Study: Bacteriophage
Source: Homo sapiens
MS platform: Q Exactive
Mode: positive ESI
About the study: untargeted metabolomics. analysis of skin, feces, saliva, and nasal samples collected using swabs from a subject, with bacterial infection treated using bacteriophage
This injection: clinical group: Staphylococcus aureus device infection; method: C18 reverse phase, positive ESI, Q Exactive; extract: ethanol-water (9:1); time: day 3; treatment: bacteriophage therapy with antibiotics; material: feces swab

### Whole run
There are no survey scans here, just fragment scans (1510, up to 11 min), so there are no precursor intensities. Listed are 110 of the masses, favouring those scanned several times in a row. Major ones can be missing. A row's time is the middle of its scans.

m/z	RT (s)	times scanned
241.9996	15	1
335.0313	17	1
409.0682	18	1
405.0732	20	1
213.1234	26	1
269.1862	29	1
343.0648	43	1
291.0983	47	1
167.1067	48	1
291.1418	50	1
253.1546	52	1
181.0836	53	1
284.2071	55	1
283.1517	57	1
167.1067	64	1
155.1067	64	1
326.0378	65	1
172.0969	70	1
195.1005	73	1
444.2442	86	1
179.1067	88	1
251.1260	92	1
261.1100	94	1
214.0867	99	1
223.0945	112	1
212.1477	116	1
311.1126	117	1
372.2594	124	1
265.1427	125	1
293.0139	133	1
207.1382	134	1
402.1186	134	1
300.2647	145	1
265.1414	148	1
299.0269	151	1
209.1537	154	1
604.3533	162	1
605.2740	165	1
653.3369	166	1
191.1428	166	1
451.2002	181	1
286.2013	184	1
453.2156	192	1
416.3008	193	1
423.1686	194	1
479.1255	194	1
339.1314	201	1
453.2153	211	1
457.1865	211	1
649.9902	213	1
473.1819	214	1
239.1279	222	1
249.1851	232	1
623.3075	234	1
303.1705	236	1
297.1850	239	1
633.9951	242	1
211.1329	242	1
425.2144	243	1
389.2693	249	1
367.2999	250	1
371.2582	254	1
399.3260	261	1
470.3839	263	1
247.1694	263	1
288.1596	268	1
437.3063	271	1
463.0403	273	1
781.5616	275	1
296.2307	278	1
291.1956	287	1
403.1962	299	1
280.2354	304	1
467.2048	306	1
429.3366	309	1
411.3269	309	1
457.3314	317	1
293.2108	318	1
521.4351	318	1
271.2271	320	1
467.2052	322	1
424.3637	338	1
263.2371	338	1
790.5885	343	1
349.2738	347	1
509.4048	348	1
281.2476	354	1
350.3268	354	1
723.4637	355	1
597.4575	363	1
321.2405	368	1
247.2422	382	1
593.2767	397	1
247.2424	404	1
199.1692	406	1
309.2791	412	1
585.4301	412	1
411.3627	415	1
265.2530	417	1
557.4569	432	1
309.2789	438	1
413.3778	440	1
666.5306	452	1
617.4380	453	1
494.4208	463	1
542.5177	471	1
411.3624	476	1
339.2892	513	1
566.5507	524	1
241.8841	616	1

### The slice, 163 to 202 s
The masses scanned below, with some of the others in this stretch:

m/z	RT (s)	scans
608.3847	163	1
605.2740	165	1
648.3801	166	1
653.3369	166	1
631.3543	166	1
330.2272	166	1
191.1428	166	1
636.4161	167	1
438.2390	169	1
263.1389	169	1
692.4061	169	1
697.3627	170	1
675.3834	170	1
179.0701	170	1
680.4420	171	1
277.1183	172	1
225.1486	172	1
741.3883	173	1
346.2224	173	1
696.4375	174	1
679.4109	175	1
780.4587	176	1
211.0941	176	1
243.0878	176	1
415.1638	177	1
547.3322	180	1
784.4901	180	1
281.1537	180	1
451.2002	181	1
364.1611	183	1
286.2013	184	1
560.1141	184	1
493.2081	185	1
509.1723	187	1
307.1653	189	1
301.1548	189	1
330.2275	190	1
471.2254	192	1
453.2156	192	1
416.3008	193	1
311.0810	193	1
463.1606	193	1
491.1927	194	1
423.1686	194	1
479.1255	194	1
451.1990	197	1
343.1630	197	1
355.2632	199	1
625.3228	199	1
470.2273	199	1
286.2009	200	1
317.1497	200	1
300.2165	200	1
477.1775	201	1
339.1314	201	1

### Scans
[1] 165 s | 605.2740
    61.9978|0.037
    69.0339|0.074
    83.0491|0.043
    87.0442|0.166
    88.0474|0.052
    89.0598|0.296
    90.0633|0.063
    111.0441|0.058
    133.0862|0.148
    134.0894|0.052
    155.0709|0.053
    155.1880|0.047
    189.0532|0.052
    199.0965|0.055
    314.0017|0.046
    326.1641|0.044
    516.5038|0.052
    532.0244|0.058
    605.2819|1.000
Small ions: 155.0709 C8H11O3+, 133.0862 C6H13O3+, 111.0441 C6H7O2+, 89.0598 C4H9O2+, 87.0442 C4H7O2+, 83.0491 C5H7O+, 69.0339 C4H5O+. Possible markers: 133.0862 (polyethylene glycol unit), 89.0598 (polyethylene glycol unit).

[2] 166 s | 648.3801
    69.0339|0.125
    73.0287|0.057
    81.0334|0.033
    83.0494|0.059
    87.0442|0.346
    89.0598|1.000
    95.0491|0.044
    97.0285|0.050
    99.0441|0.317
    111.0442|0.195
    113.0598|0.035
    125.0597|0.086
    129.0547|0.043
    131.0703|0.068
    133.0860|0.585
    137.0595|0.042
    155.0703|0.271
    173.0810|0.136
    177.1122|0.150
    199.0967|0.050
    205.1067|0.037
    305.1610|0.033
Ion C28H58NO15+, likely [M+NH4]+ of C28H54O15; structure open.
Candidates for C28H54O15 [M+NH4]+, with the chance of each: OCCOCCOCCOCCOCCOCCOC1COC2C(OCCOCCOCCOCCOCCO)COC12 (in silico) (0.14) | other (0.86)
Assigned peaks: 69.0339 C4H5O+ | 73.0287 C3H5O2+ | 83.0494 C5H7O+ | 87.0442 C4H7O2+ | 89.0598 C4H9O2+ | 95.0491 C6H7O+ | 97.0285 C5H5O2+ | 99.0441 C5H7O2+ | 111.0442 C6H7O2+ | 125.0597 C7H9O2+ | 129.0547 C6H9O3+ | 131.0703 C6H11O3+ | 133.0860 C6H13O3+ | 137.0595 C8H9O2+ | 155.0703 C8H11O3+ | 173.0810 C8H13O4+ | 177.1122 C8H17O4+ | 199.0967 C10H15O4+

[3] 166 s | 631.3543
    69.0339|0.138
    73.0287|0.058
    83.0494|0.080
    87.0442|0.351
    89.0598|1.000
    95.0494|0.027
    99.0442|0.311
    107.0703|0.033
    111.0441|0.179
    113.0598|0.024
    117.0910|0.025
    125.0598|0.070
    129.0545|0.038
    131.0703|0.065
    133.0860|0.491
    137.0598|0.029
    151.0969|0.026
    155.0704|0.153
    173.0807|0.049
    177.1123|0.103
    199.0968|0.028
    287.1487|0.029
Comes out with scan 2, and together they fit one molecule, C28H54O15, as [M+NH4]+ there and [M+H]+ here. The ion is then C28H55O15+.
Assigned peaks: 69.0339 C4H5O+ | 73.0287 C3H5O2+ | 83.0494 C5H7O+ | 87.0442 C4H7O2+ | 89.0598 C4H9O2+ | 99.0442 C5H7O2+ | 111.0441 C6H7O2+ | 125.0598 C7H9O2+ | 131.0703 C6H11O3+ | 133.0860 C6H13O3+ | 155.0704 C8H11O3+ | 173.0807 C8H13O4+ | 177.1123 C8H17O4+

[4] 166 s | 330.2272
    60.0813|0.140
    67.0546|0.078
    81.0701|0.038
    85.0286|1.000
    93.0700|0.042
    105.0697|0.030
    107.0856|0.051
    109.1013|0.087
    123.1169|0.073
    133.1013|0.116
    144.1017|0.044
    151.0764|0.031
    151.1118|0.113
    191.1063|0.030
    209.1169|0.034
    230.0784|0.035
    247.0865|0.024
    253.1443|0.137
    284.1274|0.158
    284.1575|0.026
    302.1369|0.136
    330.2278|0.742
acylcarnitine; CAR 10:1;O; C17H31NO5; [M+H]+.
Assigned peaks: 60.0813 C3H10N+ | 67.0546 C5H7+ | 85.0286 C4H5O2+ | 93.0700 C7H9+ | 107.0856 C8H11+ | 109.1013 C8H13+ | 123.1169 C9H15+ | 133.1013 C10H13+ | 144.1017 C7H14NO2+ | 151.1118 C10H15O+ | 253.1443 C14H21O4+ | 330.2278 C17H32NO5+ (precursor)

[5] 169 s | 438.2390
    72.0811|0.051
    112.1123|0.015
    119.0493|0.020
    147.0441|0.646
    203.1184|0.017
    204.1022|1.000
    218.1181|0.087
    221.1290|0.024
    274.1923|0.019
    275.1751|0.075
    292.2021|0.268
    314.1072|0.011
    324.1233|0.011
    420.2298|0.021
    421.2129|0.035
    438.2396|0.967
Formula C25H31N3O4, ion [M+H]+. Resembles Dicoumaroyl Spermidine (O=C(C=Cc1ccc(O)cc1)NCCCCNCCCNC(=O)C=Cc1ccc(O)cc1) but not peak for peak; possibly an isomer. Belongs to Benzenoids > Benzene and substituted derivatives.
Assigned peaks: 72.0811 C4H10N+ | 119.0493 C8H7O+ | 147.0441 C9H7O2+ | 203.1184 C12H15N2O+ | 204.1022 C12H14NO2+ | 221.1290 C12H17N2O2+ | 274.1923 C16H24N3O+ | 275.1751 C16H23N2O2+ | 292.2021 C16H26N3O2+ | 421.2129 C25H29N2O4+ (NH3 lost) | 438.2396 C25H32N3O4+ (precursor)

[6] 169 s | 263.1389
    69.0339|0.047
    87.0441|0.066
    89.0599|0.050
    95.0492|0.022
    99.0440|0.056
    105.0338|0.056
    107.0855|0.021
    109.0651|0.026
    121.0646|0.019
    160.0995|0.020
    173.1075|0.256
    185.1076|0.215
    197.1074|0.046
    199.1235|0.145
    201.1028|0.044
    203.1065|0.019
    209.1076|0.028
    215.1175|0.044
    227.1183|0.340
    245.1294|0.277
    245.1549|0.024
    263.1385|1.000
Ion formula C14H19N2O3+; adduct and structure open.
Assigned peaks: 69.0339 C4H5O+ | 87.0441 C4H7O2+ | 95.0492 C6H7O+ | 99.0440 C5H7O2+ | 105.0338 C7H5O+ | 107.0855 C8H11+ | 109.0651 C7H9O+ | 121.0646 C8H9O+ | 173.1075 C11H13N2+ (C3H6O3 lost) | 185.1076 C12H13N2+ (C2H6O3 lost) | 197.1074 C13H13N2+ | 199.1235 C13H15N2+ (CH2O2 + H2O lost) | 201.1028 C12H13N2O+ (C2H6O2 lost) | 203.1065 C13H15O2+ (CH4N2O lost) | 209.1076 C14H13N2+ (3 H2O lost) | 215.1175 C13H15N2O+ (CH4O2 lost) | 227.1183 C14H15N2O+ (2 H2O lost) | 245.1294 C14H17N2O2+ (H2O lost) | 263.1385 C14H19N2O3+ (precursor)

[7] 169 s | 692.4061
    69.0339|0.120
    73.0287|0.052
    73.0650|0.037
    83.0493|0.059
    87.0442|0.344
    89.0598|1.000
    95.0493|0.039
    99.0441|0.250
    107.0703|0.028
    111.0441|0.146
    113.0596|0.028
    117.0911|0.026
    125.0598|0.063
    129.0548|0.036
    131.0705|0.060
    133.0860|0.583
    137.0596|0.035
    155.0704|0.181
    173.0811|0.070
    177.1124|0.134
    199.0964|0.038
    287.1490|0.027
Ion C30H62NO16+, likely [M+NH4]+ of C30H58O16; structure open.
Assigned peaks: 69.0339 C4H5O+ | 73.0287 C3H5O2+ | 83.0493 C5H7O+ | 87.0442 C4H7O2+ | 89.0598 C4H9O2+ | 99.0441 C5H7O2+ | 111.0441 C6H7O2+ | 125.0598 C7H9O2+ | 131.0705 C6H11O3+ | 133.0860 C6H13O3+ | 155.0704 C8H11O3+ | 173.0811 C8H13O4+ | 177.1124 C8H17O4+

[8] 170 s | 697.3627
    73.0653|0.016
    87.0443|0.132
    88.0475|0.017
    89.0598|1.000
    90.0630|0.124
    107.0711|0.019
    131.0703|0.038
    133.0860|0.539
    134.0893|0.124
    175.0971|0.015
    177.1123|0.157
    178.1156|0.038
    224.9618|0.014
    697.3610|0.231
Appears at about the same time as scan 7, and together they fit one molecule, C30H58O16, as [M+NH4]+ there and [M+Na]+ here. The ion is then C30H58NaO16+.
Assigned peaks: 87.0443 C4H7O2+ | 89.0598 C4H9O2+ | 133.0860 C6H13O3+ | 177.1123 C8H17O4+ | 697.3610 C30H58NaO16+ (precursor)

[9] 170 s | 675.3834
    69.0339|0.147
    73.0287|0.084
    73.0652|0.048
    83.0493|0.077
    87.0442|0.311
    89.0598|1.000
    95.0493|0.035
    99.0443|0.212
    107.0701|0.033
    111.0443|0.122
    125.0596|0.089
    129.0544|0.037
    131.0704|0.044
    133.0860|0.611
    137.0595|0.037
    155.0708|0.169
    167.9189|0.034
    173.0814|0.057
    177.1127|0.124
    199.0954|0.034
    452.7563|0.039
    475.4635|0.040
Ion C30H59O16+, likely [M+H]+ of C30H58O16; structure open.
Candidates for C30H58O16 [M+H]+, with the chance of each: OCCOCCOCCOCCOCCOCCOC1COC2C(OCCOCCOCCOCCOCCOCCO)COC12 (in silico) (0.07) | OCCOCCOCCOCCOCCOCCOCCOC1COC2C(OCCOCCOCCOCCOCCO)COC12 (in silico) (0.04) | other (0.89)
Assigned peaks: 69.0339 C4H5O+ | 73.0287 C3H5O2+ | 73.0652 C4H9O+ | 83.0493 C5H7O+ | 87.0442 C4H7O2+ | 89.0598 C4H9O2+ | 99.0443 C5H7O2+ | 111.0443 C6H7O2+ | 125.0596 C7H9O2+ | 131.0704 C6H11O3+ | 133.0860 C6H13O3+ | 155.0708 C8H11O3+ | 173.0814 C8H13O4+ | 177.1127 C8H17O4+

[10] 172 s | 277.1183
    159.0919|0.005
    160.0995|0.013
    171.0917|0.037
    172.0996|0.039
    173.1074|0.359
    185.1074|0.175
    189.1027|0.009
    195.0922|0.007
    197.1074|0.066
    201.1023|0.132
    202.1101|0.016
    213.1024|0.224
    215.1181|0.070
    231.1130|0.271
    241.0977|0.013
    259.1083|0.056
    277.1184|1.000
Ion C14H17N2O4+, likely [M+H]+ of C14H16N2O4; structure open.
Assigned peaks: 171.0917 C11H11N2+ | 172.0996 C11H12N2+• | 173.1074 C11H13N2+ | 185.1074 C12H13N2+ (C2H4O4 lost) | 197.1074 C13H13N2+ (CH4O4 lost) | 201.1023 C12H13N2O+ (C2H4O3 lost) | 213.1024 C13H13N2O+ (CH2O2 + H2O lost) | 215.1181 C13H15N2O+ (CH2O3 lost) | 231.1130 C13H15N2O2+ (CH2O2 lost) | 259.1083 C14H15N2O3+ (H2O lost) | 277.1184 C14H17N2O4+ (precursor)

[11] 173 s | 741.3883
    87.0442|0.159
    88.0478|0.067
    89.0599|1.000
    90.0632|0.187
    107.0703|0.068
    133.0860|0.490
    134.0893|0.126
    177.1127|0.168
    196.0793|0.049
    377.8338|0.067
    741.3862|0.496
Ion C32H62NaO17+, likely [M+Na]+ of C32H62O17; structure open. This ion alone may not settle the call.
Assigned peaks: 87.0442 C4H7O2+ | 89.0599 C4H9O2+ | 107.0703 C4H11O3+ | 133.0860 C6H13O3+ | 177.1127 C8H17O4+ | 741.3862 C32H62NaO17+ (precursor)

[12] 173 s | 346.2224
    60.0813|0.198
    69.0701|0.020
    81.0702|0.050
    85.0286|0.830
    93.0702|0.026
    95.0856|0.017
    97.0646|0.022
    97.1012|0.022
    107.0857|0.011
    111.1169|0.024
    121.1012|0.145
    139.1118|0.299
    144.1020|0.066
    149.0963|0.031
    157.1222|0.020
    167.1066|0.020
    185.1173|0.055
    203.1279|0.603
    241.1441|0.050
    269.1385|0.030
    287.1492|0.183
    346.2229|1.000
CAR 10:1;O2, C17H31NO6, [M+H]+; acylcarnitine by its class-specific fragments. Only the carbons, unsaturation and extra oxygens of the chain are known.
Assigned peaks: 60.0813 C3H10N+ | 81.0702 C6H9+ | 85.0286 C4H5O2+ | 121.1012 C9H13+ | 139.1118 C9H15O+ | 144.1020 C7H14NO2+ | 185.1173 C10H17O3+ | 203.1279 C10H19O4+ | 241.1441 C13H21O4+ | 287.1492 C14H23O6+ (C3H9N lost) | 346.2229 C17H32NO6+ (precursor)

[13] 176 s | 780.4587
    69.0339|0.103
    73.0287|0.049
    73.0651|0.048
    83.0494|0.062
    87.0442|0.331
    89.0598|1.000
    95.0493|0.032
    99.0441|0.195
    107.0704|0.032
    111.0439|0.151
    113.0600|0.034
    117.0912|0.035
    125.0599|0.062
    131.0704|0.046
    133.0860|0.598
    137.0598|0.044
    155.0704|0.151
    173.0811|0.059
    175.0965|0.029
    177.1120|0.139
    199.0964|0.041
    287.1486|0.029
Small ions: 173.0811 C8H13O4+, 155.0704 C8H11O3+, 133.0860 C6H13O3+, 125.0599 C7H9O2+, 111.0439 C6H7O2+, 99.0441 C5H7O2+, 89.0598 C4H9O2+, 87.0442 C4H7O2+, 83.0494 C5H7O+, 69.0339 C4H5O+. Possible markers: 133.0860 (polyethylene glycol unit), 89.0598 (polyethylene glycol unit).

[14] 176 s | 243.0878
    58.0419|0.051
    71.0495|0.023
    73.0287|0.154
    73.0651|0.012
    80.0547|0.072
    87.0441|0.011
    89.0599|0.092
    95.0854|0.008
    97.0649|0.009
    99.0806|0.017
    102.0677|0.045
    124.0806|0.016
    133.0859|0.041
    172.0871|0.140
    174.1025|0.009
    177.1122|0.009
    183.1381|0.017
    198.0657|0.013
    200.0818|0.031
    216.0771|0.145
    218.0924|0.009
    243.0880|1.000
[M+H]+ of C12H10N4O2, probably lumichrome, Cc1cc2nc3[nH]c(=O)[nH]c(=O)c3nc2cc1C. Class: Pteridines and derivatives.
Candidates for C12H10N4O2 [M+H]+, with the chance of each: lumichrome, Cc1cc2nc3[nH]c(=O)[nH]c(=O)c3nc2cc1C (0.81) | 8,9-dimethyl-1H-pyrimido[5,4-c]cinnoline-2,4-dione, Cc1cc2nnc3c(=O)[nH]c(=O)[nH]c3c2cc1C (0.04) | other (0.15)
Assigned peaks: 71.0495 C4H7O+ | 73.0287 C3H5O2+ | 87.0441 C4H7O2+ | 172.0871 C10H10N3+ (C2HNO2 lost) | 198.0657 C11H8N3O+ (CH3NO lost) | 200.0818 C11H10N3O+ (HNCO lost) | 216.0771 C11H10N3O2+ (HCN lost) | 243.0880 C12H11N4O2+ (precursor)

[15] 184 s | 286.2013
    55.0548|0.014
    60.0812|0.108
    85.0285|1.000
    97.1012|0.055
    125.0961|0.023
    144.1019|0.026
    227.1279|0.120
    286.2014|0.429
Ion formula C15H28NO4+; adduct and structure open. Class: Fatty Acyls.
Assigned peaks: 60.0812 C3H10N+ | 85.0285 C4H5O2+ | 97.1012 C7H13+ | 227.1279 C12H19O4+ (C3H9N lost) | 286.2014 C15H28NO4+ (precursor)

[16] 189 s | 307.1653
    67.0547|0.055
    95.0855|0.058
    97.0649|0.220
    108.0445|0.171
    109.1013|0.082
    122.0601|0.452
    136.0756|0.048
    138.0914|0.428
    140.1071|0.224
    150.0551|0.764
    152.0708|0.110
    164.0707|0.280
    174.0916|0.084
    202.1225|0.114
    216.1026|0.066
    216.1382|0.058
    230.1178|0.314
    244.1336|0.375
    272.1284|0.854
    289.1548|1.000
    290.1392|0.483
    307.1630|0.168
Ion formula C16H23N2O4+; adduct and structure open.
Assigned peaks: 67.0547 C5H7+ | 95.0855 C7H11+ | 97.0649 C6H9O+ | 108.0445 C6H6NO+ | 109.1013 C8H13+ | 122.0601 C7H8NO+ | 136.0756 C8H10NO+ | 138.0914 C8H12NO+ | 140.1071 C8H14NO+ | 150.0551 C8H8NO2+ | 152.0708 C8H10NO2+ | 164.0707 C9H10NO2+ | 174.0916 C11H12NO+ | 202.1225 C13H16NO+ | 216.1026 C13H14NO2+ (C3H9NO2 lost) | 216.1382 C14H18NO+ (C2H5NO3 lost) | 230.1178 C14H16NO2+ (C2H7NO2 lost) | 244.1336 C15H18NO2+ (CH5NO2 lost) | 272.1284 C16H18NO3+ (H2O + NH3 lost) | 289.1548 C16H21N2O3+ (H2O lost) | 290.1392 C16H20NO4+ (NH3 lost) | 307.1630 C16H23N2O4+ (precursor)

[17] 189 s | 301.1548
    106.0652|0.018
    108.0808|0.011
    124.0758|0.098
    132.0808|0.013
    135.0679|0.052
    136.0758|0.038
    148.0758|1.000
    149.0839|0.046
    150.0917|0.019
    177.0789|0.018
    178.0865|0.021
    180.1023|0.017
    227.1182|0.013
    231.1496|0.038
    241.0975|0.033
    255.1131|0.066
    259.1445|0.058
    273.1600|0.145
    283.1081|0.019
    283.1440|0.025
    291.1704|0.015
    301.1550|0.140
Ion formula C17H21N2O3+; adduct and structure open.
Assigned peaks: 124.0758 C7H10NO+ | 148.0758 C9H10NO+ | 255.1131 C15H15N2O2+ (C2H6O lost) | 259.1445 C15H19N2O2+ (C2H2O lost) | 273.1600 C16H21N2O2+ (CO lost) | 301.1550 C17H21N2O3+ (precursor)

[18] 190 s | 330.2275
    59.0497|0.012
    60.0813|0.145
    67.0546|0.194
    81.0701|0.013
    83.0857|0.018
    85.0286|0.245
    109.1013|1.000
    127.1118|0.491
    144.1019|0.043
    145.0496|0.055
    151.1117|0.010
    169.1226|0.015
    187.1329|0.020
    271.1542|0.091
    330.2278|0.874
Ion C17H32NO5+, likely [M+H]+ of C17H31NO5; structure open.
Assigned peaks: 60.0813 C3H10N+ | 67.0546 C5H7+ | 85.0286 C4H5O2+ | 109.1013 C8H13+ | 127.1118 C8H15O+ | 144.1019 C7H14NO2+ | 145.0496 C6H9O4+ | 271.1542 C14H23O5+ (C3H9N lost) | 330.2278 C17H32NO5+ (precursor)

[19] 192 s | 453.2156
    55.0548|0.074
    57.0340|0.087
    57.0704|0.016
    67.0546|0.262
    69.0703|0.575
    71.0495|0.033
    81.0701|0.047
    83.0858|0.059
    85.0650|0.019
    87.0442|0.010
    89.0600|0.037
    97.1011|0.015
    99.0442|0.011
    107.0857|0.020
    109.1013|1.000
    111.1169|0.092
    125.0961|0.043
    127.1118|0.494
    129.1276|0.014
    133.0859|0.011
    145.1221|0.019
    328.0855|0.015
Tentative formulas, best first: C20H37O9S+ 0.19. Small ions: 127.1118 C8H15O+, 111.1169 C8H15+, 109.1013 C8H13+, 83.0858 C6H11+, 69.0703 C5H9+, 67.0546 C5H7+, 57.0340 C3H5O+.

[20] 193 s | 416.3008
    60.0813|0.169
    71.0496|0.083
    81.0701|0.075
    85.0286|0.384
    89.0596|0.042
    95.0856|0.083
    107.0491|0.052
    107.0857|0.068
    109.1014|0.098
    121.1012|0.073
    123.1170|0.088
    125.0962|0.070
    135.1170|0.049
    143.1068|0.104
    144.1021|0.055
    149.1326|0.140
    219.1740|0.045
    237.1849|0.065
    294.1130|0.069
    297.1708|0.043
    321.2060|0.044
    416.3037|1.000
Level 3: CAR 15:1;O2 | C22H41NO6 | [M+H]+.
Assigned peaks: 60.0813 C3H10N+ | 71.0496 C4H7O+ | 81.0701 C6H9+ | 85.0286 C4H5O2+ | 95.0856 C7H11+ | 107.0491 C7H7O+ | 107.0857 C8H11+ | 109.1014 C8H13+ | 121.1012 C9H13+ | 123.1170 C9H15+ | 125.0962 C8H13O+ | 135.1170 C10H15+ | 143.1068 C8H15O2+ | 144.1021 C7H14NO2+ | 149.1326 C11H17+ | 219.1740 C15H23O+ | 237.1849 C15H25O2+ | 321.2060 C19H29O4+ | 416.3037 C22H42NO6+ (precursor)

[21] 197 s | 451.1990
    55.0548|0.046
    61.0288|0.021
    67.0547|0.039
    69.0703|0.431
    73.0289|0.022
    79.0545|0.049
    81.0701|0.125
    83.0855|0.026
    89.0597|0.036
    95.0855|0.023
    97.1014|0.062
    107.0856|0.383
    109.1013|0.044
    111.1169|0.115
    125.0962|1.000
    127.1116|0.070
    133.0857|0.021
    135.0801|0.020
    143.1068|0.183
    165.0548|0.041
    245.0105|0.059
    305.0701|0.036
Small ions: 143.1068 C8H15O2+, 127.1116 C8H15O+, 125.0962 C8H13O+, 111.1169 C8H15+, 107.0856 C8H11+, 97.1014 C7H13+, 81.0701 C6H9+, 69.0703 C5H9+.

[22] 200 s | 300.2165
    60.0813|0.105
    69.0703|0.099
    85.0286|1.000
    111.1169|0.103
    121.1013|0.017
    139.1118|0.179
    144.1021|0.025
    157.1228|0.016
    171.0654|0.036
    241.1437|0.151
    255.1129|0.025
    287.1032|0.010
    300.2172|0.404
CAR 9:1, C16H29NO4, [M+H]+; acylcarnitine by its class-specific fragments.
Assigned peaks: 60.0813 C3H10N+ | 69.0703 C5H9+ | 85.0286 C4H5O2+ | 111.1169 C8H15+ | 139.1118 C9H15O+ | 241.1437 C13H21O4+ (C3H9N lost) | 300.2172 C16H30NO4+ (precursor)

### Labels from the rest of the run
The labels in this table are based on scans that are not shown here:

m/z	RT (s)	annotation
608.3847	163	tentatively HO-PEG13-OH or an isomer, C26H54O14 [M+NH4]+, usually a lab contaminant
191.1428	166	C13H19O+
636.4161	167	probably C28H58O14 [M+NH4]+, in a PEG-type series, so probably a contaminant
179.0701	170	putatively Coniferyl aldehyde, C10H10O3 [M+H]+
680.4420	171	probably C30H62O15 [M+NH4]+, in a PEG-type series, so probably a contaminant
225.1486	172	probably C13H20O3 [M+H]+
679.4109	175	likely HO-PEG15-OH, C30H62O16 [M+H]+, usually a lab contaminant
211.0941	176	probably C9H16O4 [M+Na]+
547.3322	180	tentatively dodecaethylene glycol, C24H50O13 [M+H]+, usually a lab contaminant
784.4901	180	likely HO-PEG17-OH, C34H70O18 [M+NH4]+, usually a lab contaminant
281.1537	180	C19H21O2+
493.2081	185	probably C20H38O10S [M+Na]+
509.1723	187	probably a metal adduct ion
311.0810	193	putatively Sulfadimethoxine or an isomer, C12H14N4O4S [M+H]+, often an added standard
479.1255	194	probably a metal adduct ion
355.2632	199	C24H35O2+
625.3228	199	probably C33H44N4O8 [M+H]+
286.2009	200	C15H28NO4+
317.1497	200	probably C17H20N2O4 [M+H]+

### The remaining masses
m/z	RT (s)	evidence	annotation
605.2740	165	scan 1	unknown
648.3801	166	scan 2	probably C28H54O15 [M+NH4]+, in a PEG-type series, so probably a contaminant
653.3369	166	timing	probably [M+Na]+ of the molecule that gives 648.3801 (C28H54O15), in a PEG-type series, so probably a contaminant
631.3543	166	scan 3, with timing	probably [M+H]+ of the molecule that gives 648.3801 (C28H54O15), in a PEG-type series, so probably a contaminant
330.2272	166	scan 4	CAR 10:1;O, C17H31NO5 [M+H]+
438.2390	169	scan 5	tentatively Dicoumaroyl Spermidine or an isomer, C25H31N3O4 [M+H]+
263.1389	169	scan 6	C14H19N2O3+
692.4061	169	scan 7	probably C30H58O16 [M+NH4]+, in a PEG-type series, so probably a contaminant
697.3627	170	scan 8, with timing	probably [M+Na]+ of the molecule that gives 675.3834 (C30H58O16)
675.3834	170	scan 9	probably C30H58O16 [M+H]+
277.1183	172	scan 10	probably C14H16N2O4 [M+H]+
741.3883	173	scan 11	probably C32H62O17 [M+Na]+
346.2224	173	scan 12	CAR 10:1;O2, C17H31NO6 [M+H]+
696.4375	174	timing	probably [M+NH4]+ of the molecule that gives 679.4109 (likely HO-PEG15-OH), usually a lab contaminant
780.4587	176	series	probably a PEG-type polymer or detergent, in a series with steps of C2H4O
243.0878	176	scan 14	likely lumichrome, C12H10N4O2 [M+H]+
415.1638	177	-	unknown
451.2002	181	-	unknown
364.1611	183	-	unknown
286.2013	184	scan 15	C15H28NO4+
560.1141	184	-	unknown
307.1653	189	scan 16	C16H23N2O4+
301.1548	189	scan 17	C17H21N2O3+
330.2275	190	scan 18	probably C17H31NO5 [M+H]+
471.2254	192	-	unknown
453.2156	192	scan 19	unknown
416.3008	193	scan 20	CAR 15:1;O2, C22H41NO6 [M+H]+
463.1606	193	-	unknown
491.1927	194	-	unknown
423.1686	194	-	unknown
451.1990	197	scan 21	unknown
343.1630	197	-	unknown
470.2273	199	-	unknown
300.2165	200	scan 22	CAR 9:1, C16H29NO4 [M+H]+
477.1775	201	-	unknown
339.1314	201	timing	probably [M+Na]+ of the molecule that gives 317.1497 (C17H20N2O4)

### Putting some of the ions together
- At 166 s, 3 masses probably come from one molecule, C28H54O15, in a PEG-type series, so probably a contaminant: 648.3801 [M+NH4]+, 631.3543 [M+H]+ and 653.3369 [M+Na]+.
- At 170 s, 2 masses probably come from one molecule, C30H58O16: 675.3834 [M+H]+ and 697.3627 [M+Na]+.
- At 175 s, 2 masses probably come from one molecule, likely HO-PEG15-OH (C30H62O16), usually a lab contaminant: 679.4109 [M+H]+ and 696.4375 [M+NH4]+.
- At 200 s, 2 masses probably come from one molecule, C17H20N2O4: 317.1497 [M+H]+ and 339.1314 [M+Na]+.